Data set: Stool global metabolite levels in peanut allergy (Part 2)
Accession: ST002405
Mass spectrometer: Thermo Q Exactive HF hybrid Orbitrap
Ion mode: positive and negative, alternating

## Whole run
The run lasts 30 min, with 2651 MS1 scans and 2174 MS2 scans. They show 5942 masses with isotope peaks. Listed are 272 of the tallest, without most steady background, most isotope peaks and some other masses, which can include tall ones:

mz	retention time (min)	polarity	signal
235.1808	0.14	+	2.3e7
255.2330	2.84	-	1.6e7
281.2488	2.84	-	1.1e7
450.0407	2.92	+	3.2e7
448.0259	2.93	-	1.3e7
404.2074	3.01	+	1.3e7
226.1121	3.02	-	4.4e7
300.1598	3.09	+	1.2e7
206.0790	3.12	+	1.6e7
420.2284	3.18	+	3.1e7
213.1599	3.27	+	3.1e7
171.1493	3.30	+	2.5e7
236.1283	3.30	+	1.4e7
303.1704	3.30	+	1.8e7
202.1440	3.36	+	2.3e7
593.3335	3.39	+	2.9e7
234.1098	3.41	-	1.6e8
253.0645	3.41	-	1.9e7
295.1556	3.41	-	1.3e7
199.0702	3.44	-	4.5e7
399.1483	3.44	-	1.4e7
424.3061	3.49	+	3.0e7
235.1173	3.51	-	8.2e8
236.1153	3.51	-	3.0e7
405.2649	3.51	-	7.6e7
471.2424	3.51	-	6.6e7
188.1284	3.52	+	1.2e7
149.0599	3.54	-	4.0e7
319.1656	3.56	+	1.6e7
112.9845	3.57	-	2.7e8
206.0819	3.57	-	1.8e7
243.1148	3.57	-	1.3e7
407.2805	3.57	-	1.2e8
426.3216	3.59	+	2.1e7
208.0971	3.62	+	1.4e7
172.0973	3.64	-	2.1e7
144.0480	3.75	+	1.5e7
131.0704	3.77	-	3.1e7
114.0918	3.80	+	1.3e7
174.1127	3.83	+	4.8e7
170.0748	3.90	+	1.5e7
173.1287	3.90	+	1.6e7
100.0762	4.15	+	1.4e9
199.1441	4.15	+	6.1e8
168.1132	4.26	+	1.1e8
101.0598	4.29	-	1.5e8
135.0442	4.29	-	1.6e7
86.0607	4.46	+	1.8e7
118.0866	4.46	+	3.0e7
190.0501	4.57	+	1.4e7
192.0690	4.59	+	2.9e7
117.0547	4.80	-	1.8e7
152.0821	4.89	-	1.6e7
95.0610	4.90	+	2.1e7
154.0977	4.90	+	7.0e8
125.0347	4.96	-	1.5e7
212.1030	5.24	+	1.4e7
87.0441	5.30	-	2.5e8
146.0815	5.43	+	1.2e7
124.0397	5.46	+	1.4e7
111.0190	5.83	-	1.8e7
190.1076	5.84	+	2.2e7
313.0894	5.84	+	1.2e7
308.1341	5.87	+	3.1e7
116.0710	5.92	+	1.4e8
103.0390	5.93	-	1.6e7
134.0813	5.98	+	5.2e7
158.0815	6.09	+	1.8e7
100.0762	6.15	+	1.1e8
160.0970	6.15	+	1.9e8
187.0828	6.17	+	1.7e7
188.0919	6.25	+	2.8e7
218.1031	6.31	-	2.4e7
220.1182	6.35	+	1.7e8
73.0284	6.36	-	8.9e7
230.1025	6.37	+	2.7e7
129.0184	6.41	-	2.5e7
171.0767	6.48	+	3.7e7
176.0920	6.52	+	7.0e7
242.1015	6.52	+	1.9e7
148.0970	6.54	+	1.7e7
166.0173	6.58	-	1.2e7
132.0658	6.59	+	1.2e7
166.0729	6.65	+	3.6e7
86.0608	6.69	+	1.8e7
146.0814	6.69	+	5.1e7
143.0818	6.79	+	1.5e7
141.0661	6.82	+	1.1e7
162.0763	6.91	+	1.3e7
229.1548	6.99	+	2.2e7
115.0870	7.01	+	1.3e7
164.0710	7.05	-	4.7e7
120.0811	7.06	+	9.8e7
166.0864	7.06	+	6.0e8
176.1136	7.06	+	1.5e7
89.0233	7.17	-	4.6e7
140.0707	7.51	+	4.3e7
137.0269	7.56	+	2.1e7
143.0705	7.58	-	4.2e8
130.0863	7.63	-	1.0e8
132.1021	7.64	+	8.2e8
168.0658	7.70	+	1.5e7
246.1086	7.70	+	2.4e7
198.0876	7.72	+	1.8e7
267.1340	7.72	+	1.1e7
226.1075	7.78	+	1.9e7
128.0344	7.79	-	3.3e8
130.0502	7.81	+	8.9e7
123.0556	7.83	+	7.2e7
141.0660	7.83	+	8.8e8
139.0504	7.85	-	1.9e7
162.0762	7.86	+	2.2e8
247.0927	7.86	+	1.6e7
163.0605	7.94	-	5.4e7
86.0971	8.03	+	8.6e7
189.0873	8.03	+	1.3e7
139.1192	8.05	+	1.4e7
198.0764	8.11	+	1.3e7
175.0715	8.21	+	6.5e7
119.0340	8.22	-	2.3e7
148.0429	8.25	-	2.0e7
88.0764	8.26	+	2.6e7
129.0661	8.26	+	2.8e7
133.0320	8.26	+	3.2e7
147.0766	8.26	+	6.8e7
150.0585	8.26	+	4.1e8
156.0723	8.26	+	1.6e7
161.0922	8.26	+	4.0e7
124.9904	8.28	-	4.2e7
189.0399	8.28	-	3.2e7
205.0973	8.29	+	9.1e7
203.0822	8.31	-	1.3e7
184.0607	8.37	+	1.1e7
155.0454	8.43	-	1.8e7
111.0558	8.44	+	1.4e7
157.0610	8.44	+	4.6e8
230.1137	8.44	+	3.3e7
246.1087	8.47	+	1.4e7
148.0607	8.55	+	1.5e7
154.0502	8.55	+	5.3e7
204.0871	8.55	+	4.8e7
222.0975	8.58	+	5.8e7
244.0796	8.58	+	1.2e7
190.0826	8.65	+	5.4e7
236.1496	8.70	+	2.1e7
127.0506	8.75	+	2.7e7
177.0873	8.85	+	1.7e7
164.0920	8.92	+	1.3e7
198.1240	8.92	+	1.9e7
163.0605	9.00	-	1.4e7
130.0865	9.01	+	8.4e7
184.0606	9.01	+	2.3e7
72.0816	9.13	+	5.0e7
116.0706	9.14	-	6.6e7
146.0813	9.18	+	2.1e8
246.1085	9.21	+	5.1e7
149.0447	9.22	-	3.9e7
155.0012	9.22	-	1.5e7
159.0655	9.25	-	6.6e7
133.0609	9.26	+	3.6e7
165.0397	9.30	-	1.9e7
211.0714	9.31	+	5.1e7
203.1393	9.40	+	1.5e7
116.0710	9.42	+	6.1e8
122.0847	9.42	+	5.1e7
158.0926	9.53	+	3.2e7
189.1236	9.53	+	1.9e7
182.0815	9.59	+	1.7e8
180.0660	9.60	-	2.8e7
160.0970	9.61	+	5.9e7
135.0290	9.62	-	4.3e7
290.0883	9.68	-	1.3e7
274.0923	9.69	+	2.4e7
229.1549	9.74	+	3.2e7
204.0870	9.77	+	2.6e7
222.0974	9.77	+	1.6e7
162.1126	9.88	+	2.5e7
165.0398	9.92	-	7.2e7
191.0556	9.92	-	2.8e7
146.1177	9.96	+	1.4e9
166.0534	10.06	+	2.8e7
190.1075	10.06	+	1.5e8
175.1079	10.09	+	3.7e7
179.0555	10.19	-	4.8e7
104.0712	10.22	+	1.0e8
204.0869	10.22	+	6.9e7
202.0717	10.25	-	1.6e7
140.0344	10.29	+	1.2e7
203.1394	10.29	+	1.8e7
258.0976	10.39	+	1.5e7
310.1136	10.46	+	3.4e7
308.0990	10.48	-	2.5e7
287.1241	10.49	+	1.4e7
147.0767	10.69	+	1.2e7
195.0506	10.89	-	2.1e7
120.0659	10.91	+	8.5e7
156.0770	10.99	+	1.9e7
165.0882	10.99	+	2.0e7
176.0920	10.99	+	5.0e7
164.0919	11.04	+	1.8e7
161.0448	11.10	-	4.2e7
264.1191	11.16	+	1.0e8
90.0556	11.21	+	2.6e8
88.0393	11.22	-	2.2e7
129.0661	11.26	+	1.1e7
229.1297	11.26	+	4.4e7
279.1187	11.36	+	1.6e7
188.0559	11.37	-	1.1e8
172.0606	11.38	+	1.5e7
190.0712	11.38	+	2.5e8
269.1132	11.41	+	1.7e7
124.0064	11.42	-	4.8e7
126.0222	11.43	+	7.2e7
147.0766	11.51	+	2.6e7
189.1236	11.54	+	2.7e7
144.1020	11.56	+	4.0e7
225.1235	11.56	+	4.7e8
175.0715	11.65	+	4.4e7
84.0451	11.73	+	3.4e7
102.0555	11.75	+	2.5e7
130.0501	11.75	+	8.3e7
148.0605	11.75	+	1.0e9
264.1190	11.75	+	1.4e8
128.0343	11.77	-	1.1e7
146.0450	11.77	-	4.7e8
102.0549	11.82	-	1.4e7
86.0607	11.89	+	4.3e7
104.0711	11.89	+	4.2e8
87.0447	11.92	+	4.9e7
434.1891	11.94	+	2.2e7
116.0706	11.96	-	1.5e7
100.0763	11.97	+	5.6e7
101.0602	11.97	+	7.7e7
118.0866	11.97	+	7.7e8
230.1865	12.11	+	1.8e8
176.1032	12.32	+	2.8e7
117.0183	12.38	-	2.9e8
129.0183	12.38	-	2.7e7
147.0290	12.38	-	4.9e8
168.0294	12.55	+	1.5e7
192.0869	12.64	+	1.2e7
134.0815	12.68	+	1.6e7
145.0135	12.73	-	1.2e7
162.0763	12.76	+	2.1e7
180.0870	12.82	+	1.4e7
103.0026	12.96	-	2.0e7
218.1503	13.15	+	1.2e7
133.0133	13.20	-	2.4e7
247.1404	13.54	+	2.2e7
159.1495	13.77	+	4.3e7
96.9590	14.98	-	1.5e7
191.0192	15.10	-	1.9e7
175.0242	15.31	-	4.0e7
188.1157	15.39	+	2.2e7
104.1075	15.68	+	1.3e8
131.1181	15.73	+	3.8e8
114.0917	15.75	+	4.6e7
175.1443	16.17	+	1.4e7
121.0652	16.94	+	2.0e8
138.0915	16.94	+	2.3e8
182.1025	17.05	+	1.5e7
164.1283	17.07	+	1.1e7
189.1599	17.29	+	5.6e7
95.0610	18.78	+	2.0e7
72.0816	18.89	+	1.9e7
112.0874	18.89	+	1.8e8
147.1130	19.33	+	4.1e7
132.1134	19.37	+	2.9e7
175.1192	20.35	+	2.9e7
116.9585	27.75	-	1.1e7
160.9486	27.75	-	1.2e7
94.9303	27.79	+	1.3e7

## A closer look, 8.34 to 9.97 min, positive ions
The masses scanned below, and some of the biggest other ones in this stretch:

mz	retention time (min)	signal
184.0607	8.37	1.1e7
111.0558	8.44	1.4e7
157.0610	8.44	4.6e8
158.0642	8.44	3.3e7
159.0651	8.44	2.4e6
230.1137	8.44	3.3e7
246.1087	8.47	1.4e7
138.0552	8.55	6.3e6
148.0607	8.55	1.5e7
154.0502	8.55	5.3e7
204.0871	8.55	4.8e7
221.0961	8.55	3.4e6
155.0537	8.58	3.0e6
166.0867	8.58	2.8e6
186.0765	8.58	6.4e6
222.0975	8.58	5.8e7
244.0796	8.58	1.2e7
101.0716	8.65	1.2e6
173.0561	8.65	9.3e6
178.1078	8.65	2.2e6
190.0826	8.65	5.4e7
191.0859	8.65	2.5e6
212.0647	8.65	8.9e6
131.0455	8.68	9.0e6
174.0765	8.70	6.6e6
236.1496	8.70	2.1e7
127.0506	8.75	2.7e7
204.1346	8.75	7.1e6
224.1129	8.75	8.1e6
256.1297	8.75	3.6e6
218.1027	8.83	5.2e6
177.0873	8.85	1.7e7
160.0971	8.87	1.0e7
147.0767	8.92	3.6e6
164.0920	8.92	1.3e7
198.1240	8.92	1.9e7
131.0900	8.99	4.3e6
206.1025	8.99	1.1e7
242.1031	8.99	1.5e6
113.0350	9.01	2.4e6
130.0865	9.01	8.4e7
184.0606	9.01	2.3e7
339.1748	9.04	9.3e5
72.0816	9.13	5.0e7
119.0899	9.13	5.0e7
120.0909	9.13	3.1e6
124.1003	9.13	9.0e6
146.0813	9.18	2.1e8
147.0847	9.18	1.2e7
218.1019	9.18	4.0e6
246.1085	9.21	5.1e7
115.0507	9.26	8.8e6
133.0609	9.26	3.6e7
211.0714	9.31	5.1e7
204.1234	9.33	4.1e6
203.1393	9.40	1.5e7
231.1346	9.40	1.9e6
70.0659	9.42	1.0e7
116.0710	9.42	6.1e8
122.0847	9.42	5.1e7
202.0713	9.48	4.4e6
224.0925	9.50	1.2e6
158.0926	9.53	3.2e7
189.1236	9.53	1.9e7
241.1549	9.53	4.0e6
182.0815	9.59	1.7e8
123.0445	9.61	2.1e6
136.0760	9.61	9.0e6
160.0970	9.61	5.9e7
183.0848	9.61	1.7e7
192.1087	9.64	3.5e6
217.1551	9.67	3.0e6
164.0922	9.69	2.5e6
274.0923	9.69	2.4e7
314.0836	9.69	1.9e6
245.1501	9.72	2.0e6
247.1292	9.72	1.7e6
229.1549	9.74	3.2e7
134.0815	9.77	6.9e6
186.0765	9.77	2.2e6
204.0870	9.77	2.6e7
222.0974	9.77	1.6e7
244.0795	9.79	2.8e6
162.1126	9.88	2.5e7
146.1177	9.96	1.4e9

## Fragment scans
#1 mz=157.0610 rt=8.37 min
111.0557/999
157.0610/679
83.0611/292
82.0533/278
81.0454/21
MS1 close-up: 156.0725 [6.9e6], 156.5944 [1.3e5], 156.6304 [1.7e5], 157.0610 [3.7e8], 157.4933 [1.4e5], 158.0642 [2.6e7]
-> [M+H]+ of C6H8N2O3, probably O=C(O)C(O)Cc1c[nH]cn1. Likely class: Azoles.
Chance of each structure for C6H8N2O3 [M+H]+: O=C(O)C(O)Cc1c[nH]cn1: 0.81; something else: 0.19
Peak formulas, by exact mass: 157.0610: precursor; 111.0557: C5H7N2O+ (CH2O2 lost); 83.0611: C4H7N2+ (piece *Cc1c[nH]cn1)

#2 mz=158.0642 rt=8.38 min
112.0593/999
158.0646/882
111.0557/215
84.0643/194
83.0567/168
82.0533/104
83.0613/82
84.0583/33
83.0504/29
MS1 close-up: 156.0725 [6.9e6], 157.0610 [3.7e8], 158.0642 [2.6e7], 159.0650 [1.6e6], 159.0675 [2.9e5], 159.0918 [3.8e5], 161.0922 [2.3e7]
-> Ion formula C6H9N2O3+; adduct and structure open. The selected precursor is its M+1 isotope peak.

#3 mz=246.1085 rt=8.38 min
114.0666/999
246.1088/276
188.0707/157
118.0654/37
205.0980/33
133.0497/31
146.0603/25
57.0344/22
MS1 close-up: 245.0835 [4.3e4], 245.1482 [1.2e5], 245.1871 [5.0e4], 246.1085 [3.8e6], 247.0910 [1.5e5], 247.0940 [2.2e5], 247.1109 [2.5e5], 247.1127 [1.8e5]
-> Ion C9H16N3O5+, likely [M+H]+ of C9H15N3O5; structure open. This scan alone may not settle the call.
Peak formulas, by exact mass: 246.1088: precursor; 114.0666: C4H8N3O+

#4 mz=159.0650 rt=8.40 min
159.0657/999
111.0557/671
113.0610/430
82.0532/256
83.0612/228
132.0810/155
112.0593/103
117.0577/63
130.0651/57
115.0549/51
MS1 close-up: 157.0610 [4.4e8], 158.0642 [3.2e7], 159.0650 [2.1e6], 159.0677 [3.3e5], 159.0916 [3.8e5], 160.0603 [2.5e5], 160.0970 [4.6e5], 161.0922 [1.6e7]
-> Fragments with one fitting formula: 111.0557 C5H7N2O+, 83.0612 C4H7N2+.

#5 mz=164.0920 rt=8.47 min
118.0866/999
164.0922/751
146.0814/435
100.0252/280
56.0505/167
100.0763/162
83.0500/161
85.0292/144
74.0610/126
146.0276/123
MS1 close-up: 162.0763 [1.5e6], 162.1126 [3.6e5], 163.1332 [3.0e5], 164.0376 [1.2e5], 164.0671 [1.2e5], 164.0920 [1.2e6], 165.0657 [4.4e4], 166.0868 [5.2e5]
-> Tentatively Bicine, O=C(O)CN(CCO)CCO (C6H13NO4, [M+H]+).
Chance of each structure for C6H13NO4 [M+H]+: Bicine, O=C(O)CN(CCO)CCO: 0.55; 2-[[(2S)-1,1-dihydroxypropan-2-yl]amino]propanoic acid, CC(NC(C)C(O)O)C(=O)O: 0.12; something else: 0.33
Peak formulas, by exact mass: 164.0922: precursor; 146.0814: C6H12NO3+ (H2O lost); 118.0866: C5H12NO2+ (CH2O2 lost); 100.0763: C5H10NO+ (CH2O2 + H2O lost); 85.0292: C4H5O2+; 83.0500: C5H7O+; 74.0610: C3H8NO+ (C3H6O3 lost); 56.0505: C3H6N+

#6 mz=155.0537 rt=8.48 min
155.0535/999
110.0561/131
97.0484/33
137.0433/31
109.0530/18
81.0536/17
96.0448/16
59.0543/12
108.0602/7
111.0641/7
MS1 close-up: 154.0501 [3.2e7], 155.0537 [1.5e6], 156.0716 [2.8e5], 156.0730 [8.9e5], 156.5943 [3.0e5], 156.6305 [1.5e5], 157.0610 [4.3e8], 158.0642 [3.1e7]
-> Precursor loses H2O to 137.0433, C2H2O3 to 81.0536.

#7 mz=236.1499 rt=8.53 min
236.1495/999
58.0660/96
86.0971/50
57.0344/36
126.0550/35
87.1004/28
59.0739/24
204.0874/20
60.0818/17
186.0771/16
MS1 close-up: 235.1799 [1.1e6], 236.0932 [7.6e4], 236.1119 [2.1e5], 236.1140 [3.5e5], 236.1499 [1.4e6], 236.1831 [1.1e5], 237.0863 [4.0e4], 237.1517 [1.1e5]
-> Ion formula probably C10H22NO5+. The call may need more than this one scan.
Chance of each structure for C10H22NO5 [M]+: COC1OC(C[N+](C)(C)C)C(O)C(O)C1O: 0.11; COC1OC(CO)C(O)C(O)C1[N+](C)(C)C: 0.09; C[N+](C)(C)CC(O)CC(=O)OCC(O)CO (in silico): 0.03; something else: 0.77
Peak formulas, by exact mass: 236.1495: precursor; 126.0550: C6H8NO2+; 86.0971: C5H12N+; 60.0818: C3H10N+; 58.0660: C3H8N+; 57.0344: C3H5O+

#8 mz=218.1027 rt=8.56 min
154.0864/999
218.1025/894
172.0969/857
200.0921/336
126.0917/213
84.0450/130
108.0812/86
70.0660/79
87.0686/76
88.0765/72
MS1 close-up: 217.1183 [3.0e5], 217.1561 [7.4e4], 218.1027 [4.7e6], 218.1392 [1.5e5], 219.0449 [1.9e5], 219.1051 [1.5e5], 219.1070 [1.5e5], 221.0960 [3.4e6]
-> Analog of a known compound (CCNC(CCC(=O)O)C(=O)O); mass difference +42.0106, +C2H2O. Formula C9H15NO5, [M+H]+. The scaffold is a hypothesis.
Peak formulas, by exact mass: 218.1025: precursor; 200.0921: C9H14NO4+ (H2O lost); 172.0969: C8H14NO3+ (CH2O2 lost); 154.0864: C8H12NO2+ (CH2O2 + H2O lost); 126.0917: C7H12NO+ (C2H4O4 lost); 84.0450: C4H6NO+

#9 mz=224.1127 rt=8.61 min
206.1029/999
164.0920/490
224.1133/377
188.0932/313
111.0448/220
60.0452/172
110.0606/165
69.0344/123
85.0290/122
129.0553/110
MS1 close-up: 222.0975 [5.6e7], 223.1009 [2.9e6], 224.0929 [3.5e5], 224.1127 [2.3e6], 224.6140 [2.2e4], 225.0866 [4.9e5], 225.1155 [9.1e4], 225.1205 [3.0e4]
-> Ion C8H18NO6+, likely [M+H]+ of C8H17NO6; structure open. Likely class: Organooxygen compounds.
Chance of each structure for C8H17NO6 [M+H]+: N-(1,3,4,5,6-pentahydroxyhexan-2-yl)acetamide, CC(=O)NC(CO)C(O)C(O)C(O)CO: 0.45; N-[(2S,3R,4R,5R)-2,3,4,5,6-pentahydroxyhexyl]acetamide, CC(=O)NCC(O)C(O)C(O)C(O)CO: 0.10; CC(=O)NC(CO)C(O)C(CO)OCO: 0.04; something else: 0.41
Peak formulas, by exact mass: 224.1133: precursor; 206.1029: C8H16NO5+ (H2O lost); 188.0932: C8H14NO4+ (2 H2O lost); 164.0920: C6H14NO4+ (C2H4O2 lost); 129.0553: C6H9O3+; 111.0448: C6H7O2+; 110.0606: C6H8NO+; 85.0290: C4H5O2+; 69.0344: C4H5O+; 60.0452: C2H6NO+

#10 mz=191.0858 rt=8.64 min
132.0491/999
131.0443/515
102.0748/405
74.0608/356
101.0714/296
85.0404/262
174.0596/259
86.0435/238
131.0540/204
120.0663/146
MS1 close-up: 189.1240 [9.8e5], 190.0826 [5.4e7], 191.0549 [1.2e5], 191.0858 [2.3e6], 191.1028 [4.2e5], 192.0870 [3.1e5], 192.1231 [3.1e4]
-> Ion formula probably C7H15N2O2S+. The call may need more than this one scan.

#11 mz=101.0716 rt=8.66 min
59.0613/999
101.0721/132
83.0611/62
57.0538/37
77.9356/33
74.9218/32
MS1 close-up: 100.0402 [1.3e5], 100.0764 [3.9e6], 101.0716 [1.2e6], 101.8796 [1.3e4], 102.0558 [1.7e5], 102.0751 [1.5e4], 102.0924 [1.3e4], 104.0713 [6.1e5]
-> Precursor loses C2H2O to 59.0613. Tentative formulas, best first: C4H9N2O+, score 0.60. If right, neutral C4H8N2O, [M+H]+. If C4H9N2O+: fragments: 83.0611 C4H7N2+, 59.0613 C2H7N2+.

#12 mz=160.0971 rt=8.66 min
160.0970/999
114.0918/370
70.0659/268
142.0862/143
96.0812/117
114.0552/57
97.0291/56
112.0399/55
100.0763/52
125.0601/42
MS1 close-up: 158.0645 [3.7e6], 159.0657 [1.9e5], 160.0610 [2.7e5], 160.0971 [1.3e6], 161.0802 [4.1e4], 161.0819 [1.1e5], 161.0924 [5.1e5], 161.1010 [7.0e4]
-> Ion C7H14NO3+, likely [M+H]+ of C7H13NO3; structure open. Likely class: Carboxylic acids and derivatives.
Peak formulas, by exact mass: 160.0970: precursor; 142.0862: C7H12NO2+ (H2O lost); 125.0601: C7H9O2+ (H2O + NH3 lost); 114.0918: C6H12NO+ (CH2O2 lost); 114.0552: C5H8NO2+ (C2H6O lost); 112.0399: C5H6NO2+; 100.0763: C5H10NO+ (C2H4O2 lost); 97.0291: C5H5O2+; 96.0812: C6H10N+ (CH2O2 + H2O lost); 70.0659: C4H8N+ (C3H6O3 lost)

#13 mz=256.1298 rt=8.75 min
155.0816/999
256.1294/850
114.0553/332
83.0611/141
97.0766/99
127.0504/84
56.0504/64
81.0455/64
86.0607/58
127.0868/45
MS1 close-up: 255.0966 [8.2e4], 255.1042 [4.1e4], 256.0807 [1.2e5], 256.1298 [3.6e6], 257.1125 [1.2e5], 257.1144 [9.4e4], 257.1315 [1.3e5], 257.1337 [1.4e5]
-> Ion formula C11H18N3O4+; adduct and structure open. Likely class: Carboxylic acids and derivatives.
Peak formulas, by exact mass: 256.1294: precursor; 155.0816: C7H11N2O2+; 127.0868: C6H11N2O+; 127.0504: C5H7N2O2+; 114.0553: C5H8NO2+; 97.0766: C5H9N2+; 86.0607: C4H8NO+; 83.0611: C4H7N2+; 81.0455: C4H5N2+; 56.0504: C3H6N+

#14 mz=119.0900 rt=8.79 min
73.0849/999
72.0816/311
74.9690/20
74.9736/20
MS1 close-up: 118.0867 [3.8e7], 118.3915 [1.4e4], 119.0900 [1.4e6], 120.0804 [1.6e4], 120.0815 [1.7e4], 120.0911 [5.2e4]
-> Precursor loses CH2O2 to 73.0849.

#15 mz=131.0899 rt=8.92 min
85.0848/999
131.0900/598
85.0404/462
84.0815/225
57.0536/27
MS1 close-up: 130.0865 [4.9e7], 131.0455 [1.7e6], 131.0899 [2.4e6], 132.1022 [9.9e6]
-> Ion formula C6H12NO2+; adduct and structure open. The selected precursor is its M+1 isotope peak.

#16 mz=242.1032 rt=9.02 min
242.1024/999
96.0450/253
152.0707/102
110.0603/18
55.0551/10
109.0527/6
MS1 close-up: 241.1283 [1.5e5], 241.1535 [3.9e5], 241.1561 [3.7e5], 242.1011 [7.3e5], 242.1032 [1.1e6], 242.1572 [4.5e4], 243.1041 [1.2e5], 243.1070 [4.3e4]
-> Ion formula probably C11H16NO5+. This ion alone may not settle the call.
Peak formulas, by exact mass: 242.1024: precursor; 152.0707: C8H10NO2+ (C3H6O3 lost); 110.0603: C6H8NO+; 96.0450: C5H6NO+; 55.0551: C4H7+

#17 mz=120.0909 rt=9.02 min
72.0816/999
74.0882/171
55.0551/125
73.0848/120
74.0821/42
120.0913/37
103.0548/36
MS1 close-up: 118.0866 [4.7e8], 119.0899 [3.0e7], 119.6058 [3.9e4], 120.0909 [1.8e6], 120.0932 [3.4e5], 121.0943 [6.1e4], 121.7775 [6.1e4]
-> Fragments with one fitting formula: 72.0816 C4H10N+, 55.0551 C4H7+.

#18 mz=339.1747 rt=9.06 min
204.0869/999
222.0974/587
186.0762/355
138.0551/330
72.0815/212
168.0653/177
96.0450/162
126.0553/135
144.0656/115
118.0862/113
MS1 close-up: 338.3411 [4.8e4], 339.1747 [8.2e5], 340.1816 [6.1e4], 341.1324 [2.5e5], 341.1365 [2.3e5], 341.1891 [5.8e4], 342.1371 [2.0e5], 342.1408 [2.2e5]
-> Fragments with one fitting formula: 144.0656 C6H10NO3+, 118.0862 C5H12NO2+, 96.0450 C5H6NO+, 72.0815 C4H10N+.

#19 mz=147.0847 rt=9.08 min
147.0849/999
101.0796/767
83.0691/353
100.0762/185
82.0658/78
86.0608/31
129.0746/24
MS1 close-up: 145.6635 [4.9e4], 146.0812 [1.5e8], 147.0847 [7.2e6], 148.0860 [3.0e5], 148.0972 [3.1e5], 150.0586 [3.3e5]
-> Ion formula C6H12NO3+; adduct and structure open. The selected precursor is its M+1 isotope peak.

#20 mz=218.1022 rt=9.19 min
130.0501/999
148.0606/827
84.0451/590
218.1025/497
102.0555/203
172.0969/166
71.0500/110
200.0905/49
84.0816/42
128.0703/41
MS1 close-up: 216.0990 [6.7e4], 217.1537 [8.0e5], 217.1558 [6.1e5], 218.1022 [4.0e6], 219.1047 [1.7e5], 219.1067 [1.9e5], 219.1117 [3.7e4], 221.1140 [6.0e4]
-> Ion C9H16NO5+, likely [M+H]+ of C9H15NO5; structure open. Likely class: Carboxylic acids and derivatives.
Chance of each structure for C9H15NO5 [M+H]+: 2-(butanoylamino)pentanedioic acid, CCCC(=O)NC(CCC(=O)O)C(=O)O: 0.44; something else: 0.56
Peak formulas, by exact mass: 218.1025: precursor; 172.0969: C8H14NO3+ (CH2O2 lost); 148.0606: C5H10NO4+ (C4H6O lost); 130.0501: C5H8NO3+ (C4H8O2 lost); 128.0703: C6H10NO2+ (C3H6O3 lost); 102.0555: C4H8NO2+; 84.0816: C5H10N+; 84.0451: C4H6NO+; 71.0500: C4H7O+

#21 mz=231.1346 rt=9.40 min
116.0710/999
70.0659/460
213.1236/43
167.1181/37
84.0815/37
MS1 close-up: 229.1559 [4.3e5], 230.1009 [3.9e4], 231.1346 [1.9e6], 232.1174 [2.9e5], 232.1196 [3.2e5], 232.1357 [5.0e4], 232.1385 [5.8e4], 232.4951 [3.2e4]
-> Ion formula C10H19N2O4+; adduct and structure open. Likely class: Carboxylic acids and derivatives.
Peak formulas, by exact mass: 213.1236: C10H17N2O3+ (H2O lost); 116.0710: C5H10NO2+; 70.0659: C4H8N+

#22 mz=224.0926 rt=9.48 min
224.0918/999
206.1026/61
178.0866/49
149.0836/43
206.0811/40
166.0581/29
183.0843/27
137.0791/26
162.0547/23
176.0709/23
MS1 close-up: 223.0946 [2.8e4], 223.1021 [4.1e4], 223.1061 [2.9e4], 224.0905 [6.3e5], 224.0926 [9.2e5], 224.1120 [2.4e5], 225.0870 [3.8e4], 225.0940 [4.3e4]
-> Ion formula probably C11H14NO4+.
Peak formulas, by exact mass: 224.0918: precursor; 206.0811: C11H12NO3+ (H2O lost); 178.0866: C10H12NO2+ (CH2O2 lost); 176.0709: C10H10NO2+ (CH4O2 lost); 162.0547: C9H8NO2+ (C2H6O2 lost); 149.0836: C9H11NO+•

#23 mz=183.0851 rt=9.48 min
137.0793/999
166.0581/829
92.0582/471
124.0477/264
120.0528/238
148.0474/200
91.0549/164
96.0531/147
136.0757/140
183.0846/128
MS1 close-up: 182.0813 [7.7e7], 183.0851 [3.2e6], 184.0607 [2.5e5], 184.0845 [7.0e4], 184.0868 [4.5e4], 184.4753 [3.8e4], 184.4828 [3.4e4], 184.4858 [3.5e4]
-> Ion formula C9H12NO3+; adduct and structure open. The selected precursor is its M+1 isotope peak.

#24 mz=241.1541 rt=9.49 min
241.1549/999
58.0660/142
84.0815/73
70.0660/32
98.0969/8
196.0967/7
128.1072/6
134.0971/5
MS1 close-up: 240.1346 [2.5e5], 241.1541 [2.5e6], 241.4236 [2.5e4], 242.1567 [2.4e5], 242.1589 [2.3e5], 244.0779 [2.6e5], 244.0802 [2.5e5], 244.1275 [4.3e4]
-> Ion formula C12H21N2O3+; adduct and structure open. Likely class: Carboxylic acids and derivatives.
Peak formulas, by exact mass: 241.1549: precursor; 196.0967: C10H14NO3+ (C2H7N lost); 128.1072: C7H14NO+; 98.0969: C6H12N+; 84.0815: C5H10N+; 70.0660: C4H8N+; 58.0660: C3H8N+

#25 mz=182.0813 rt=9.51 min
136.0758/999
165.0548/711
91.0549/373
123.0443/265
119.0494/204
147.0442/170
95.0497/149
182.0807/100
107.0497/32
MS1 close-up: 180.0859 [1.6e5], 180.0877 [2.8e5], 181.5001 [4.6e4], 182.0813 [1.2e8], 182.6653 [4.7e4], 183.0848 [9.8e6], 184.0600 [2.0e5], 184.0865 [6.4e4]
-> Neutral formula C9H11NO3 ([M+H]+); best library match Tyrosine, SMILES NC(Cc1ccc(O)cc1)C(=O)O. Compound class: Organic acids and derivatives > Carboxylic acids and derivatives.
Peak formulas, by exact mass: 182.0807: precursor; 165.0548: C9H9O3+ (NH3 lost); 147.0442: C9H7O2+ (H2O + NH3 lost); 136.0758: C8H10NO+ (CH2O2 lost); 123.0443: C7H7O2+ (C2H5NO lost); 119.0494: C8H7O+ (CH5NO2 lost); 107.0497: C7H7O+ (C2H5NO2 lost); 95.0497: C6H7O+ (C3H5NO2 lost); 91.0549: C7H7+ (C2H5NO3 lost)

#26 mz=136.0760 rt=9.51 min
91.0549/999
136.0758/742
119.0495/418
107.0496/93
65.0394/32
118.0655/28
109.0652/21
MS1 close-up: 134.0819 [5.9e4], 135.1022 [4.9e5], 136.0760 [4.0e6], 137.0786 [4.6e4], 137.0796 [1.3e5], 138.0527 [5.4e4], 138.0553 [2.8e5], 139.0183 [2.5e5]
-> Comes out with scan 25, which has this ion among its fragments, so it may be a piece broken off in the ion source. From this scan alone: Ion formula C8H10NO+; adduct and structure open. May be an in-source fragment.
Peak formulas, by exact mass: 136.0758: precursor; 119.0495: C8H7O+ (NH3 lost); 107.0496: C7H7O+ (CH3N lost); 91.0549: C7H7+ (CH3NO lost)

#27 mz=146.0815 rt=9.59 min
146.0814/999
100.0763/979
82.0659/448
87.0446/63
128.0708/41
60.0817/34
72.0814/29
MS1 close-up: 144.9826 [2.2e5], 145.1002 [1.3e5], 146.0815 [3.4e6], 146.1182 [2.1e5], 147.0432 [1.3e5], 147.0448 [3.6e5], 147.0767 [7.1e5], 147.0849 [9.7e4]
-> Ion C6H12NO3+, likely [M+H]+ of C6H11NO3; structure open. Likely class: Carboxylic acids and derivatives.
Chance of each structure for C6H11NO3 [M+H]+: CN1CC(O)CC1C(=O)O: 0.16; O=C(O)C1CCC(O)CN1: 0.09; something else: 0.75
Peak formulas, by exact mass: 146.0814: precursor; 128.0708: C6H10NO2+ (H2O lost); 100.0763: C5H10NO+ (CH2O2 lost); 87.0446: C4H7O2+ (C2H5NO lost); 82.0659: C5H8N+ (CH2O2 + H2O lost)

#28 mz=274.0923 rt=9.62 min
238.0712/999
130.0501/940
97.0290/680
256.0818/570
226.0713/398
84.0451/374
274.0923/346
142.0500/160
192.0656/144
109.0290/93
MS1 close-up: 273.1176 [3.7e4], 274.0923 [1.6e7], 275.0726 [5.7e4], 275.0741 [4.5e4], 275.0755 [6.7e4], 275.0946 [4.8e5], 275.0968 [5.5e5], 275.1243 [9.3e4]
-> Ion formula C11H16NO7+; adduct and structure open.
Chance of each structure for C11H17NO8 [M+H-H2O]+: N-Fructosyl pyroglutamate, O=C(O)C1CCC(=O)N1CC1(O)OC(CO)C(O)C1O: 0.12; O=C(O)C1CCC(=O)N1CC1(O)OCC(O)C(O)C1O: 0.07; O=C(CN1C(=O)CCC1C(=O)O)C(O)C(O)C(O)CO: 0.04; something else: 0.77
Peak formulas, by exact mass: 274.0923: precursor; 256.0818: C11H14NO6+ (H2O lost); 238.0712: C11H12NO5+ (2 H2O lost); 226.0713: C10H12NO5+ (CH4O2 lost); 192.0656: C10H10NO3+; 142.0500: C6H8NO3+; 130.0501: C5H8NO3+; 109.0290: C6H5O2+; 97.0290: C5H5O2+; 84.0451: C4H6NO+

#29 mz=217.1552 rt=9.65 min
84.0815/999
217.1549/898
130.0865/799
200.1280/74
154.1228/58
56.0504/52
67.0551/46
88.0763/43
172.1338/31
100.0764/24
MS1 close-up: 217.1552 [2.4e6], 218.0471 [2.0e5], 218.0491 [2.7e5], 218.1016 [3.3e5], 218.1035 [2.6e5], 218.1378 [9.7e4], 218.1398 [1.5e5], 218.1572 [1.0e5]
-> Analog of N-Methyllysine (CNCCCCC(N)C(=O)O); mass difference +56.0262, +C3H4O. So [M+H]+ of C10H20N2O3.
Peak formulas, by exact mass: 217.1549: precursor; 200.1280: C10H18NO3+ (NH3 lost); 172.1338: C9H18NO2+ (CH3NO lost); 154.1228: C9H16NO+ (CH5NO2 lost); 130.0865: C6H12NO2+ (C4H9NO lost); 84.0815: C5H10N+; 67.0551: C5H7+; 56.0504: C3H6N+

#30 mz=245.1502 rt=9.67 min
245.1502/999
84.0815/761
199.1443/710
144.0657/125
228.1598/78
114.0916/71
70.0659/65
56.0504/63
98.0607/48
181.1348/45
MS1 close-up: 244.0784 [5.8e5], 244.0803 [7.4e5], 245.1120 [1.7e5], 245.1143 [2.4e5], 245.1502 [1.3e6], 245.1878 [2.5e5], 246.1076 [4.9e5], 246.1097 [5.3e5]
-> Ion C11H21N2O4+, likely [M+H]+ of C11H20N2O4; structure open. Likely class: Carboxylic acids and derivatives.
Chance of each structure for C11H20N2O4 [M+H]+: NCCCCC(C(=O)O)N1CCCC1C(=O)O (in silico): 0.07; NC(CCCCN1CCCC1C(=O)O)C(=O)O (in silico): 0.06; something else: 0.87
Peak formulas, by exact mass: 245.1502: precursor; 199.1443: C10H19N2O2+ (CH2O2 lost); 181.1348: C10H17N2O+ (CH2O2 + H2O lost); 144.0657: C6H10NO3+; 114.0916: C6H12NO+; 98.0607: C5H8NO+; 84.0815: C5H10N+; 70.0659: C4H8N+; 56.0504: C3H6N+

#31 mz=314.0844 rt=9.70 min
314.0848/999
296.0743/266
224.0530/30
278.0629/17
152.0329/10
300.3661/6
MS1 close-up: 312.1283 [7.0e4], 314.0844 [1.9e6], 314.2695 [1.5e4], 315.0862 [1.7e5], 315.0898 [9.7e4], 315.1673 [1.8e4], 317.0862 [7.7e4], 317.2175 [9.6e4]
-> Tentatively N-Fructosyl pyroglutamate, O=C(O)C1CCC(=O)N1CC1(O)OC(CO)C(O)C1O or a related isomer (C11H17NO8, [M+Na]+).
Chance of each structure for C11H17NO8 [M+Na]+: N-Fructosyl pyroglutamate, O=C(O)C1CCC(=O)N1CC1(O)OC(CO)C(O)C1O: 0.18; O=C(O)C1CCC(=O)N1CC1(O)OCC(O)C(O)C1O: 0.09; something else: 0.73
Peak formulas, by exact mass: 314.0848: precursor; 296.0743: C11H15NNaO7+ (H2O lost); 224.0530: C8H11NNaO5+ (C3H6O3 lost)

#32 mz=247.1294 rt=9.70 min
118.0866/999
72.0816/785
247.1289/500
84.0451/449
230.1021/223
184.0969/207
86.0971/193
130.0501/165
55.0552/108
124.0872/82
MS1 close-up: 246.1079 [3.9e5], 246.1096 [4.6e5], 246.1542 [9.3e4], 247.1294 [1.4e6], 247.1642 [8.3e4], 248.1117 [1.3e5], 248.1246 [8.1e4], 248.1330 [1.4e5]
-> Tentatively gamma-glutamylvaline, CC(C)C(NC(=O)CCC(N)C(=O)O)C(=O)O (C10H18N2O5, [M+H]+). Likely class: Carboxylic acids and derivatives.
Chance of each structure for C10H18N2O5 [M+H]+: gamma-glutamylvaline, CC(C)C(NC(=O)CCC(N)C(=O)O)C(=O)O: 0.70; 2-amino-5-[[(1S)-1-carboxybutyl]amino]-5-oxopentanoic acid, CCCC(NC(=O)CCC(N)C(=O)O)C(=O)O: 0.04; something else: 0.26
Peak formulas, by exact mass: 247.1289: precursor; 230.1021: C10H16NO5+ (NH3 lost); 184.0969: C9H14NO3+ (CH5NO2 lost); 130.0501: C5H8NO3+; 118.0866: C5H12NO2+; 86.0971: C5H12N+; 84.0451: C4H6NO+; 72.0816: C4H10N+; 55.0552: C4H7+

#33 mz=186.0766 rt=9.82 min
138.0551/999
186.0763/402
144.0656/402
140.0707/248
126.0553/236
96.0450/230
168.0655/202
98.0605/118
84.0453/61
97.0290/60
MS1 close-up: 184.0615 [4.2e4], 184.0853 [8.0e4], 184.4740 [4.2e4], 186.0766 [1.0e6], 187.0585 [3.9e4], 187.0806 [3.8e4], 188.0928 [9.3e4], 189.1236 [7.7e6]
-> Ion formula C8H12NO4+; adduct and structure open. Likely class: Organooxygen compounds.
Peak formulas, by exact mass: 186.0763: precursor; 168.0655: C8H10NO3+ (H2O lost); 144.0656: C6H10NO3+ (C2H2O lost); 140.0707: C7H10NO2+ (CH2O2 lost); 138.0551: C7H8NO2+ (CH4O2 lost); 126.0553: C6H8NO2+ (C2H4O2 lost); 98.0605: C5H8NO+ (C3H4O3 lost); 97.0290: C5H5O2+ (C3H7NO2 lost); 96.0450: C5H6NO+ (C3H6O3 lost); 84.0453: C4H6NO+

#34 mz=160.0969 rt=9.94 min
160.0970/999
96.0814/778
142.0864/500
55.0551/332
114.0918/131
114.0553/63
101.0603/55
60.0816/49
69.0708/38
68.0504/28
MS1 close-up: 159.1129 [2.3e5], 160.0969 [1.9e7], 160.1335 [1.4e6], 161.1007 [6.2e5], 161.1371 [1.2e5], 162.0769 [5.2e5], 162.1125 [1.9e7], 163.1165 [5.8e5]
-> Ion C7H14NO3+, likely [M+H]+ of C7H13NO3; structure open. Likely class: Carboxylic acids and derivatives.
Peak formulas, by exact mass: 160.0970: precursor; 142.0864: C7H12NO2+ (H2O lost); 114.0918: C6H12NO+ (CH2O2 lost); 114.0553: C5H8NO2+ (C2H6O lost); 101.0603: C5H9O2+ (C2H5NO lost); 96.0814: C6H10N+ (CH2O2 + H2O lost); 69.0708: C5H9+ (C2H5NO3 lost); 60.0816: C3H10N+; 55.0551: C4H7+

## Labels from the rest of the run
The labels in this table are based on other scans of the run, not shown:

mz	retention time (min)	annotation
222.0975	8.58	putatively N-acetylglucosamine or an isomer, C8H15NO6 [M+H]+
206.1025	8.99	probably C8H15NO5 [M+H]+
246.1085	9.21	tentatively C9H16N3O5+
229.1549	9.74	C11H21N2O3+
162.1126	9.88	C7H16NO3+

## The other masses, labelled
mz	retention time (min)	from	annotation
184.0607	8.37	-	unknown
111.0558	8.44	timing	probably an in-source fragment of the molecule that gives 157.0610 (likely O=C(O)C(O)Cc1c[nH]cn1)
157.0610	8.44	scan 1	likely O=C(O)C(O)Cc1c[nH]cn1, C6H8N2O3 [M+H]+
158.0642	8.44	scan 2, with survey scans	probably an isotope peak of 157.0610
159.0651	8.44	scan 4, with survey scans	probably an isotope peak of 157.0610
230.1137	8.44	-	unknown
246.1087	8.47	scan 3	probably C9H15N3O5 [M+H]+
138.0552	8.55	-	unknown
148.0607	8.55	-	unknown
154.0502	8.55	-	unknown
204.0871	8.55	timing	probably [M+H-H2O]+ of the molecule that gives 222.0975 (putatively N-acetylglucosamine or an isomer)
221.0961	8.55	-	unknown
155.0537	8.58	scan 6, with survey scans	probably an isotope peak of 154.0502
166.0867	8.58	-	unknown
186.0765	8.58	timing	probably [M+H-2H2O]+ of the molecule that gives 222.0975 (putatively N-acetylglucosamine or an isomer)
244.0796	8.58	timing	probably [M+Na]+ of the molecule that gives 222.0975 (putatively N-acetylglucosamine or an isomer)
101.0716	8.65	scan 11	unknown
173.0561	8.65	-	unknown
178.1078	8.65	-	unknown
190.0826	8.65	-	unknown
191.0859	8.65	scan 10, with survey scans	probably an isotope peak of 190.0826, and not the ion that its scan alone suggests
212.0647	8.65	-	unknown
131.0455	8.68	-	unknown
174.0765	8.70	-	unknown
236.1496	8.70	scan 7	tentatively C10H22NO5+
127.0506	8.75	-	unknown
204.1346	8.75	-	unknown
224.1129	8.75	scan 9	probably C8H17NO6 [M+H]+
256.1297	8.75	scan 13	C11H18N3O4+
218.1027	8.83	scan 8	probably C9H15NO5 [M+H]+
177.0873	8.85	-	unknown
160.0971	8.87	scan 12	probably C7H13NO3 [M+H]+
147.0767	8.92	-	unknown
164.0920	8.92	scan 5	tentatively Bicine, C6H13NO4 [M+H]+, usually a lab contaminant
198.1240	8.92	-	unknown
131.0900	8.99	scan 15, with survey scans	probably an isotope peak of 130.0865
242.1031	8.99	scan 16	tentatively C11H16NO5+
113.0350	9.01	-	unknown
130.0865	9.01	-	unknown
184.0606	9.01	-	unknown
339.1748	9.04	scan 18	unknown
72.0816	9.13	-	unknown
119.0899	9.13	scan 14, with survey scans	probably an isotope peak of 118.0866
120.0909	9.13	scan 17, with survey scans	probably an isotope peak of 118.0866
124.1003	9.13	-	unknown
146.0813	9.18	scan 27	probably C6H11NO3 [M+H]+
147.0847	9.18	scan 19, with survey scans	probably an isotope peak of 146.0813
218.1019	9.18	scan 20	probably C9H15NO5 [M+H]+
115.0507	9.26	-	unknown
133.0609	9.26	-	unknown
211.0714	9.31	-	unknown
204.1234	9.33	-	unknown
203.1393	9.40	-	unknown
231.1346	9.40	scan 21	C10H19N2O4+
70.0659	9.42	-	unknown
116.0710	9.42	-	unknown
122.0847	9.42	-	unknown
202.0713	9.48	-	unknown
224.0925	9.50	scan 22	tentatively C11H14NO4+
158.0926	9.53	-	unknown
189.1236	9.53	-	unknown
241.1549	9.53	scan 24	C12H21N2O3+
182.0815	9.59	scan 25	putatively Tyrosine, C9H11NO3 [M+H]+
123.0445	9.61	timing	probably an in-source fragment of the molecule that gives 182.0815 (putatively Tyrosine)
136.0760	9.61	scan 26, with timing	C8H10NO+, probably an in-source fragment of the molecule that gives 182.0815 (putatively Tyrosine)
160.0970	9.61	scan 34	probably C7H13NO3 [M+H]+
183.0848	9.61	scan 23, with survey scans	probably an isotope peak of 182.0815
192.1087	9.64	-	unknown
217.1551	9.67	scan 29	probably C10H20N2O3 [M+H]+
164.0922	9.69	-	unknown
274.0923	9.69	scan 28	C11H16NO7+
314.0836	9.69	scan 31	tentatively N-Fructosyl pyroglutamate or an isomer, C11H17NO8 [M+Na]+
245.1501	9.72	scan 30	probably C11H20N2O4 [M+H]+
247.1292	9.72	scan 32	tentatively gamma-glutamylvaline, C10H18N2O5 [M+H]+
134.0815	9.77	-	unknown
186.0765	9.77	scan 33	C8H12NO4+
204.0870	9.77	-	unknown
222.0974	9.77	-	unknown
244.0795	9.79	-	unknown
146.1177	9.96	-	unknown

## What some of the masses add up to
- At 8.44 min, 2 masses probably come from one molecule, likely O=C(O)C(O)Cc1c[nH]cn1 (C6H8N2O3): 157.0610 [M+H]+ and 111.0558 fragment.
- At 8.58 min, 4 masses probably come from one molecule, putatively N-acetylglucosamine or an isomer (C8H15NO6): 222.0975 [M+H]+, 244.0796 [M+Na]+, 204.0871 [M+H-H2O]+ and 186.0765 [M+H-2H2O]+.
- At 9.59 min, 3 masses probably come from one molecule, putatively Tyrosine (C9H11NO3): 182.0815 [M+H]+, 123.0445 fragment and 136.0760 fragment.